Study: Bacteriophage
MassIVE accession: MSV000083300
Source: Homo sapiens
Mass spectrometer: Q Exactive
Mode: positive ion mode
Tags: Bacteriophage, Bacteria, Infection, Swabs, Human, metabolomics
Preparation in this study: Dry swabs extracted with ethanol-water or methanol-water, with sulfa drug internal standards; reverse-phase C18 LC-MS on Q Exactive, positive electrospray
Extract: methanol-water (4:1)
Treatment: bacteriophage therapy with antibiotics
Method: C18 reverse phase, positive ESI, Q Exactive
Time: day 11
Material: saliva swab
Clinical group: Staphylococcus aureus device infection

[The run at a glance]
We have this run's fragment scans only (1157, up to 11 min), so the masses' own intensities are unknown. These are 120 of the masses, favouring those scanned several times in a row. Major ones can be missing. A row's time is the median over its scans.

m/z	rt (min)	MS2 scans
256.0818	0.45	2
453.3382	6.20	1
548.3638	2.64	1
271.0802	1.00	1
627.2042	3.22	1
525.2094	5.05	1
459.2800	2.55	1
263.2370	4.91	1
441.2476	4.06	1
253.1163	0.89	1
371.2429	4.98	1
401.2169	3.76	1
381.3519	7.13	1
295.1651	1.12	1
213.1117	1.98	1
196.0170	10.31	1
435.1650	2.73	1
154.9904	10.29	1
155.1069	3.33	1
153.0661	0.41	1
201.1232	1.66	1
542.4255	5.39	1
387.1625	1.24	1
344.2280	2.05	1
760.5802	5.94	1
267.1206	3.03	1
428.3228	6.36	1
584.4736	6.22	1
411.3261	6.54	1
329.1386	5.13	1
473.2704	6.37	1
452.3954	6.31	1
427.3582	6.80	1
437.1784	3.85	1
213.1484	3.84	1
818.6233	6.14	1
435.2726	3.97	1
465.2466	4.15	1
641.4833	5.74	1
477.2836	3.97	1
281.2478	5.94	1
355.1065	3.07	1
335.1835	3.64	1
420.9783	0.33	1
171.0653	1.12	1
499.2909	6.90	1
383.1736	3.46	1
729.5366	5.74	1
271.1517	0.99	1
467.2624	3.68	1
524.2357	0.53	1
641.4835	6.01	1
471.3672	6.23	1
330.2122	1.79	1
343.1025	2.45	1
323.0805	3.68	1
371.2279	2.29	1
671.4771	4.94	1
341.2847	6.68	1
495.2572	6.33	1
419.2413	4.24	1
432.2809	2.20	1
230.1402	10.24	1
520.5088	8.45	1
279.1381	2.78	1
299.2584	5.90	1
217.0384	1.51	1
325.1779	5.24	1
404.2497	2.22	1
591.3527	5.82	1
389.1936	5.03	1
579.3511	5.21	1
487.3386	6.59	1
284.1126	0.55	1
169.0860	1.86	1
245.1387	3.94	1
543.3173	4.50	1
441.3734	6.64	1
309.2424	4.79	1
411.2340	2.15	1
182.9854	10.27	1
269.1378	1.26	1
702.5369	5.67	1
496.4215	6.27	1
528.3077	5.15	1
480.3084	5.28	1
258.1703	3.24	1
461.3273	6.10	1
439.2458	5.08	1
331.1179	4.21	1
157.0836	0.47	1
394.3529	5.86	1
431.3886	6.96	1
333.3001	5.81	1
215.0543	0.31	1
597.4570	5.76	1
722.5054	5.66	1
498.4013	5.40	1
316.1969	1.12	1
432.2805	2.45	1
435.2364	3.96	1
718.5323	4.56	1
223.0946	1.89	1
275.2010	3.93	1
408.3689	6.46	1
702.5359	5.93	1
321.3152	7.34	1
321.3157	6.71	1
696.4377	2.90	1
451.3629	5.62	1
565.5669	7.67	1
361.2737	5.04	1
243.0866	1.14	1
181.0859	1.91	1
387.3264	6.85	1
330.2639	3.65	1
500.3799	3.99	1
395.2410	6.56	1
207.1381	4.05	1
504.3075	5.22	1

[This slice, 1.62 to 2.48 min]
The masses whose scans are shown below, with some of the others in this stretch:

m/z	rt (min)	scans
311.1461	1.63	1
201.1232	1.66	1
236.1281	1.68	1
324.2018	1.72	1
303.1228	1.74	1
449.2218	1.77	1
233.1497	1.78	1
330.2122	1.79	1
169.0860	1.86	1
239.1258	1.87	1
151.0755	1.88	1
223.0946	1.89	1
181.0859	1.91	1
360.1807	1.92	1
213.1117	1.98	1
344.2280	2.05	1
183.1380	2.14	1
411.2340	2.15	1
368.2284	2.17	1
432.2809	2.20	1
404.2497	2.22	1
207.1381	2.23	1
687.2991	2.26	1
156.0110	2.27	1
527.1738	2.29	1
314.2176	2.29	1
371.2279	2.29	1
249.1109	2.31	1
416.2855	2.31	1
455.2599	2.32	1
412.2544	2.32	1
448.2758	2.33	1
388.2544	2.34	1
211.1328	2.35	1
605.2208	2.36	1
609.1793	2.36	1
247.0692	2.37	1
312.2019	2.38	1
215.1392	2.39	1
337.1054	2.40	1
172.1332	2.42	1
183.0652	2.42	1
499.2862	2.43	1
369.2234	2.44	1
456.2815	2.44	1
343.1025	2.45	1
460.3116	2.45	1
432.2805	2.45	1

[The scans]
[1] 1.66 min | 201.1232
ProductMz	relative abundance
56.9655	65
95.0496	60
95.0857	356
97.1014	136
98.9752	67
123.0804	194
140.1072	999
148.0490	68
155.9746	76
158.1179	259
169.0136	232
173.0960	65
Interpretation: C9H17N2O3+; most likely C9H16N2O3 as [M+H]+. No structure assigned. Confidence 0.82.
Peaks: 95.0496: C6H7O+ | 95.0857: C7H11+ | 97.1014: C7H13+ | 123.0804: C8H11O+ (loss of CH6N2O2) | 140.1072: C8H14NO+ (loss of CH3NO2) | 158.1179: C8H16NO2+ (loss of HNCO)

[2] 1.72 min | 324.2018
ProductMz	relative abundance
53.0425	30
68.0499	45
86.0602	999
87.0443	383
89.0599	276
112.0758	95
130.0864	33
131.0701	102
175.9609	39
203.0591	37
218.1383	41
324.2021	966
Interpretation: Best ion formula, uncertain: C14H30NO7+. Confidence 0.70.
Peaks: 68.0499: C4H6N+ | 86.0602: C4H8NO+ | 87.0443: C4H7O2+ | 89.0599: C4H9O2+ | 112.0758: C6H10NO+ | 131.0701: C6H11O3+ | 218.1383: C10H20NO4+ | 324.2021: C14H30NO7+ precursor

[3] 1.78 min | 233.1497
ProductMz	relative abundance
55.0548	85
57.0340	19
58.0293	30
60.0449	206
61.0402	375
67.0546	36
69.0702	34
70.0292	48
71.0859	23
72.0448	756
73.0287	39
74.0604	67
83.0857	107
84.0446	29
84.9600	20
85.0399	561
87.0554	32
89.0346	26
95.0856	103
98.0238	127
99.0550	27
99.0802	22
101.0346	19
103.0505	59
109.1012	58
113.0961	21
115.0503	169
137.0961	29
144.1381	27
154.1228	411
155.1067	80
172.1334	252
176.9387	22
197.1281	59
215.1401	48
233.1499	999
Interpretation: Ion formula C10H21N2O4+; adduct and structure open. Confidence 0.99.
Peaks: 55.0548: C4H7+ | 60.0449: C2H6NO+ | 67.0546: C5H7+ | 69.0702: C5H9+ | 70.0292: C3H4NO+ | 72.0448: C3H6NO+ | 73.0287: C3H5O2+ | 74.0604: C3H8NO+ | 83.0857: C6H11+ | 85.0399: C3H5N2O+ | 87.0554: C3H7N2O+ | 95.0856: C7H11+ | 98.0238: C4H4NO2+ | 103.0505: C3H7N2O2+ | 109.1012: C8H13+ | 115.0503: C4H7N2O2+ | 154.1228: C9H16NO+ (loss of CH5NO3) | 155.1067: C9H15O2+ (loss of CH6N2O2) | 172.1334: C9H18NO2+ (loss of CH3NO2) | 197.1281: C10H17N2O2+ (loss of 2 H2O) | 215.1401: C10H19N2O3+ (loss of H2O) | 233.1499: C10H21N2O4+ precursor

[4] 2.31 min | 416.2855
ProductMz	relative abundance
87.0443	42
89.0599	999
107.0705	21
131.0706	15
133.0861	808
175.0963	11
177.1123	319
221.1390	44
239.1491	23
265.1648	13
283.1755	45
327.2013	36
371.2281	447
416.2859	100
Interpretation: C18H42NO9+; most likely C18H38O9 as [M+NH4]+. No structure assigned. Confidence 0.84. Class: Organooxygen compounds.
Chance of each structure for C18H38O9 [M+NH4]+: 3,6,9,12,15,18,21,24-octaoxahexacosan-1-ol, CCOCCOCCOCCOCCOCCOCCOCCOCCO 0.41 | other 0.59
Peaks: 87.0443: C4H7O2+ | 89.0599: C4H9O2+ | 133.0861: C6H13O3+ | 177.1123: C8H17O4+ | 221.1390: C10H21O5+ | 283.1755: C12H27O7+ | 371.2281: C16H35O9+ (loss of C2H7N) | 416.2859: C18H42NO9+ precursor

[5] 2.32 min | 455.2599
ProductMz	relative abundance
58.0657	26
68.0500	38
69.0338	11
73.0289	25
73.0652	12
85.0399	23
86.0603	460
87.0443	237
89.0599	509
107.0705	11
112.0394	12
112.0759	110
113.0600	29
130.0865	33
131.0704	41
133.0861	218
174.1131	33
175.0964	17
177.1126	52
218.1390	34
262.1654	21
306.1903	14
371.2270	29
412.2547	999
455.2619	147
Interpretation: Losses from the precursor: HNCO to 412.2547. Small ions: 133.0861 C6H13O3+, 112.0759 C6H10NO+, 89.0599 C4H9O2+, 87.0443 C4H7O2+, 86.0603 C4H8NO+. Commonly read as 133.0861 (polyethylene glycol unit), 89.0599 (polyethylene glycol unit), though other structures fit. Tentative formulas, best first: C19H39N2O10+, score 0.41.

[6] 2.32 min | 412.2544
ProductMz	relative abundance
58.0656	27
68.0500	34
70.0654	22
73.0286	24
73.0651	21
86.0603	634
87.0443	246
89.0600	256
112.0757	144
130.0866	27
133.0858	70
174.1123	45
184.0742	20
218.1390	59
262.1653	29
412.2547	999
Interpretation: Best ion formula, uncertain: C18H38NO9+. This ion alone may not settle the call. Confidence 0.77.
Peaks: 58.0656: C3H8N+ | 68.0500: C4H6N+ | 86.0603: C4H8NO+ | 87.0443: C4H7O2+ | 89.0600: C4H9O2+ | 112.0757: C6H10NO+ | 130.0866: C6H12NO2+ | 133.0858: C6H13O3+ | 174.1123: C8H16NO3+ | 218.1390: C10H20NO4+ | 262.1653: C12H24NO5+ | 412.2547: C18H38NO9+ precursor

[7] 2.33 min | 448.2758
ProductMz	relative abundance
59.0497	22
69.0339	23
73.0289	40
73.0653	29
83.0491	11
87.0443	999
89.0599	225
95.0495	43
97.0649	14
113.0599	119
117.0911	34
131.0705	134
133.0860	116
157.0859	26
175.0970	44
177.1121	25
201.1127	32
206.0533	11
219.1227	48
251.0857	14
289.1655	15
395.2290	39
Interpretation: Best ion formula, uncertain: C18H42NO11+. Confidence 0.66.
Peaks: 73.0289: C3H5O2+ | 87.0443: C4H7O2+ | 89.0599: C4H9O2+ | 95.0495: C6H7O+ | 113.0599: C6H9O2+ | 131.0705: C6H11O3+ | 133.0860: C6H13O3+ | 175.0970: C8H15O4+ | 219.1227: C10H19O5+

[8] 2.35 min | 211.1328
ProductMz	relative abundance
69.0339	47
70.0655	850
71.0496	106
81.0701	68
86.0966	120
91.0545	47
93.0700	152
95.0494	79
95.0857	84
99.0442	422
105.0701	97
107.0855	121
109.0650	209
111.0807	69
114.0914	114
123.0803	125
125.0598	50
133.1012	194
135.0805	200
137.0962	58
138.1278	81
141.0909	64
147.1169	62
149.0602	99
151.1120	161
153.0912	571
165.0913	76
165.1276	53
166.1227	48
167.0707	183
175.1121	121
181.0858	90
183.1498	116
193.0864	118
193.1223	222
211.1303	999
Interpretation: Losses from the precursor: H2O to 193.1223, 2 H2O to 175.1121, C2H4O2 to 151.1120. Small ions: 167.0707 C9H11O3+, 166.1227 C10H16NO+, 165.1276 C11H17O+, 151.1120 C10H15O+, 147.1169 C11H15+, 141.0909 C8H13O2+, 138.1278 C9H16N+, 137.0962 C9H13O+, 135.0805 C9H11O+, 133.1012 C10H13+, 125.0598 C7H9O2+, 123.0803 C8H11O+, 111.0807 C7H11O+, 109.0650 C7H9O+, 107.0855 C8H11+, 105.0701 C8H9+, 99.0442 C5H7O2+, 95.0857 C7H11+, 95.0494 C6H7O+, 93.0700 C7H9+, 91.0545 C7H7+, 86.0966 C5H12N+, 81.0701 C6H9+, 71.0496 C4H7O+, 69.0339 C4H5O+.

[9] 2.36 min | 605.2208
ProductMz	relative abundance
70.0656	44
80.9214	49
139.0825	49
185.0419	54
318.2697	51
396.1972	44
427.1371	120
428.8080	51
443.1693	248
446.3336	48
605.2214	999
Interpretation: Losses from the precursor: C6H10O5 to 443.1693. Small ions: 70.0656 C4H8N+. Commonly read as 70.0656 (proline immonium), though other structures fit.

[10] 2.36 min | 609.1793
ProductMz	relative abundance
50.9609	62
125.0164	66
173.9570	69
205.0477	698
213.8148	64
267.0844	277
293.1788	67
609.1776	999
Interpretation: Best ion formula, uncertain: C26H34NaO15+. Confidence 0.71.
Peaks: 205.0477: C9H10NaO4+ | 267.0844: C11H16NaO6+ | 609.1776: C26H34NaO15+ precursor

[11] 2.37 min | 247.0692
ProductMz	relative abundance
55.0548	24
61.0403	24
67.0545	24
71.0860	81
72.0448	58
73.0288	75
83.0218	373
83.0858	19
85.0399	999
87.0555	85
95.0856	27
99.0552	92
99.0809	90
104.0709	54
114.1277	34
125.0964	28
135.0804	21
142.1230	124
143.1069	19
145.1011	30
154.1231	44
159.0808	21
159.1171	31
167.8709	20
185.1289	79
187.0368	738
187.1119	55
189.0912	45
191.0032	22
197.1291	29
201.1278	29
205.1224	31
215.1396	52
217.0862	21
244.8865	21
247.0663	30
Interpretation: Best ion formula, uncertain: C10H12N2NaO4+. Confidence 0.84.
Peaks: 72.0448: C3H6NO+ | 73.0288: C3H5O2+ | 85.0399: C3H5N2O+ | 87.0555: C3H7N2O+ | 99.0552: C4H7N2O+ | 99.0809: C6H11O+ | 104.0709: C4H10NO2+ | 187.0368: C9H8NaO3+ (loss of CH4N2O) | 247.0663: C10H12N2NaO4+ precursor

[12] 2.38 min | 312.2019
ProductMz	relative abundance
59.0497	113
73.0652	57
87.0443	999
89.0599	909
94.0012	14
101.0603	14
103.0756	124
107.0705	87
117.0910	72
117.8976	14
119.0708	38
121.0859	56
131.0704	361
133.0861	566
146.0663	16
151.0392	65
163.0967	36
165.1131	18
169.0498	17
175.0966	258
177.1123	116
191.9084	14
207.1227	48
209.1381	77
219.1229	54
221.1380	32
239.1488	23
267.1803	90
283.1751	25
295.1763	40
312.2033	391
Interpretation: C13H30NO7+; most likely C13H26O7 as [M+NH4]+. No structure assigned. Confidence 0.80.
Chance of each structure for C13H26O7 [M+NH4]+: COCCOCCOCCOCCOCCC(=O)OC 0.29 | OCCOCCOCCOCCOCCOCC1CO1 0.04 | COCCOCCOCCOCCOCCOCC=O 0.04 | other 0.63
Peaks: 59.0497: C3H7O+ | 73.0652: C4H9O+ | 87.0443: C4H7O2+ | 89.0599: C4H9O2+ | 103.0756: C5H11O2+ | 107.0705: C4H11O3+ | 117.0910: C6H13O2+ | 121.0859: C5H13O3+ | 131.0704: C6H11O3+ | 133.0861: C6H13O3+ | 151.0392: C8H7O3+ | 177.1123: C8H17O4+ | 207.1227: C9H19O5+ | 209.1381: C9H21O5+ | 219.1229: C10H19O5+ | 267.1803: C12H27O6+ (loss of CH3NO) | 312.2033: C13H30NO7+ precursor

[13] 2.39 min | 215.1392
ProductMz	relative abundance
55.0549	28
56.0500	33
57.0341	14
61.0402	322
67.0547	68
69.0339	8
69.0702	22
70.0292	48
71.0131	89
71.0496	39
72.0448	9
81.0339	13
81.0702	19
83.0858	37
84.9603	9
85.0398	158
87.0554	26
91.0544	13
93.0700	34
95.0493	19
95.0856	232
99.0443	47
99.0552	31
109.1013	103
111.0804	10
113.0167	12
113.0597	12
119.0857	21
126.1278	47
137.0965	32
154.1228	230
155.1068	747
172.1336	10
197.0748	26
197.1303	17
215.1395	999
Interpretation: [M+H]+ of C10H18N2O3; best candidate, uncertain: Dethiobiotin, CC1NC(=O)NC1CCCCCC(=O)O. Confidence 0.59.
Chance of each structure for C10H18N2O3 [M+H]+: Dethiobiotin, CC1NC(=O)NC1CCCCCC(=O)O 0.59 | other 0.41
Peaks: 56.0500: C3H6N+ | 67.0547: C5H7+ | 70.0292: C3H4NO+ | 71.0131: C3H3O2+ | 71.0496: C4H7O+ | 83.0858: C6H11+ | 85.0398: C3H5N2O+ | 93.0700: C7H9+ | 95.0856: C7H11+ | 99.0443: C5H7O2+ | 99.0552: C4H7N2O+ | 109.1013: C8H13+ | 126.1278: C8H16N+ (loss of C2H3NO3) | 137.0965: C9H13O+ (loss of CH6N2O2) | 154.1228: C9H16NO+ (loss of CH3NO2) | 155.1068: C9H15O2+ (loss of CH4N2O) | 215.1395: C10H19N2O3+ precursor

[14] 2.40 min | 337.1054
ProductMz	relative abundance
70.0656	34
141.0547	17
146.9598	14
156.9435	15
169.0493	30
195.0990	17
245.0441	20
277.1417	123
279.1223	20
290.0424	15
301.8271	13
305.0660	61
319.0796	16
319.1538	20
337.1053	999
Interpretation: Small ions: 141.0547 C7H9O3+, 70.0656 C4H8N+. Commonly read as 70.0656 (proline immonium), though other structures fit.

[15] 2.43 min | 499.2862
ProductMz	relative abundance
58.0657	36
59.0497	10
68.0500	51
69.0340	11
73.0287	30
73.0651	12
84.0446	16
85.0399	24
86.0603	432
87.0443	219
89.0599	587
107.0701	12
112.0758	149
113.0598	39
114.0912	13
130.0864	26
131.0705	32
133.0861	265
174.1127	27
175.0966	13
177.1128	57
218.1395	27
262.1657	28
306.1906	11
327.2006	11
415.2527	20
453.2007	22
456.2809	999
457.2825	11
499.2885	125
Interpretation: Losses from the precursor: HNCO to 456.2809. Small ions: 133.0861 C6H13O3+, 112.0758 C6H10NO+, 89.0599 C4H9O2+, 87.0443 C4H7O2+, 86.0603 C4H8NO+, 68.0500 C4H6N+. Commonly read as 133.0861 (polyethylene glycol unit), 89.0599 (polyethylene glycol unit), though other structures fit. Tentative formulas, best first: C21H43N2O11+, score 0.37.

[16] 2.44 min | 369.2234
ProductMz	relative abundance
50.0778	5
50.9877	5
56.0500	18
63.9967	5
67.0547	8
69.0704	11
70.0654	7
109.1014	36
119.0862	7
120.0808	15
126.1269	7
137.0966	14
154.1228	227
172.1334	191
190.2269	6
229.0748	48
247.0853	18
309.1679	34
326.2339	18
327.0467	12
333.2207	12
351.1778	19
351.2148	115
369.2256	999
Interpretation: Best ion formula, uncertain: C18H34NaO6+. This scan alone may not settle the call.

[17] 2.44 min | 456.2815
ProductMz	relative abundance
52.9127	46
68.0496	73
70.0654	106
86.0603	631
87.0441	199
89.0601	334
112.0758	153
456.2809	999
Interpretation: Small ions: 112.0758 C6H10NO+, 89.0601 C4H9O2+, 87.0441 C4H7O2+, 86.0603 C4H8NO+, 70.0654 C4H8N+, 68.0496 C4H6N+. Commonly read as 89.0601 (polyethylene glycol unit), 70.0654 (proline immonium), though other structures fit. Tentative formulas, best first: C20H42NO10+, score 0.33.

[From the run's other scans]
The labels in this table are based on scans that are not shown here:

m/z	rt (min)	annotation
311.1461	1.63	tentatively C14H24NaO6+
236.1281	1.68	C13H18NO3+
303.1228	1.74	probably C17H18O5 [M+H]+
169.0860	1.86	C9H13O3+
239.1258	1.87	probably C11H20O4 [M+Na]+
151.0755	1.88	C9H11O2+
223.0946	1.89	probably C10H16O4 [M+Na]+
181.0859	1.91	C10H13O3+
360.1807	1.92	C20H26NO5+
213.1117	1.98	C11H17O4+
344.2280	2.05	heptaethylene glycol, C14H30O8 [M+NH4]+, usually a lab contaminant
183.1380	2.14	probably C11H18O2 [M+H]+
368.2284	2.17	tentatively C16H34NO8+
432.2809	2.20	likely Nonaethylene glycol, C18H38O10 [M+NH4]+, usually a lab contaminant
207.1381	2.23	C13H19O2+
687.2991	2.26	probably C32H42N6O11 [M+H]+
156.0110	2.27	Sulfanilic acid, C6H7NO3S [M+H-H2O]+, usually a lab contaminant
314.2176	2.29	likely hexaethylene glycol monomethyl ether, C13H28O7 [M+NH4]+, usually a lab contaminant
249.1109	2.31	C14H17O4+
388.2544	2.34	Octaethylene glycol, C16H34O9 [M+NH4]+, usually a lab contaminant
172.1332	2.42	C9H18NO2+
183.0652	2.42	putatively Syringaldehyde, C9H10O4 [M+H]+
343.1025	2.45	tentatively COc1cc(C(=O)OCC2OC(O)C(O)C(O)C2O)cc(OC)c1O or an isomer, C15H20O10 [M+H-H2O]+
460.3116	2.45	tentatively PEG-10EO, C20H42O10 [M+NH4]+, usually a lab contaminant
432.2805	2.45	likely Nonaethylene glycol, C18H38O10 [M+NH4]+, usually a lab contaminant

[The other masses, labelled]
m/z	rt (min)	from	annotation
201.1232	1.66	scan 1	probably C9H16N2O3 [M+H]+
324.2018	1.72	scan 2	tentatively C14H30NO7+
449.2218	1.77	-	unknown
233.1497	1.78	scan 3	C10H21N2O4+
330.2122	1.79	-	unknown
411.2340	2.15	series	probably an ethoxylated polymer, in a series 44.026 Da apart in neutral mass
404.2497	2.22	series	probably an ethoxylated polymer, in a series 44.026 Da apart in neutral mass
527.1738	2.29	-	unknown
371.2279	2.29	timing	probably [M+H]+ of the molecule that gives 388.2544 (Octaethylene glycol), usually a lab contaminant
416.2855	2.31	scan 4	probably C18H38O9 [M+NH4]+, in a PEG-type series, so probably a contaminant
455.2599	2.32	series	probably an ethoxylated polymer, in a series 44.026 Da apart in neutral mass
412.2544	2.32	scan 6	tentatively C18H38NO9+
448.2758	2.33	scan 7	tentatively C18H42NO11+, in a PEG-type series, so probably a contaminant
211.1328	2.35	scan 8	unknown
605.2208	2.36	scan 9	unknown
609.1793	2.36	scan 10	tentatively C26H34NaO15+
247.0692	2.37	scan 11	tentatively C10H12N2NaO4+
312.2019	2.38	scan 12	probably C13H26O7 [M+NH4]+
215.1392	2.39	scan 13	tentatively Dethiobiotin, C10H18N2O3 [M+H]+
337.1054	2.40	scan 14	unknown
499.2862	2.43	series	probably an ethoxylated polymer, in a series 44.026 Da apart in neutral mass
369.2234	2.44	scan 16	tentatively C18H34NaO6+
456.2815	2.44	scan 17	unknown

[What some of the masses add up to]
- At 2.34 min, 2 masses probably come from one molecule, Octaethylene glycol (C16H34O9), usually a lab contaminant: 388.2544 [M+NH4]+ and 371.2279 [M+H]+.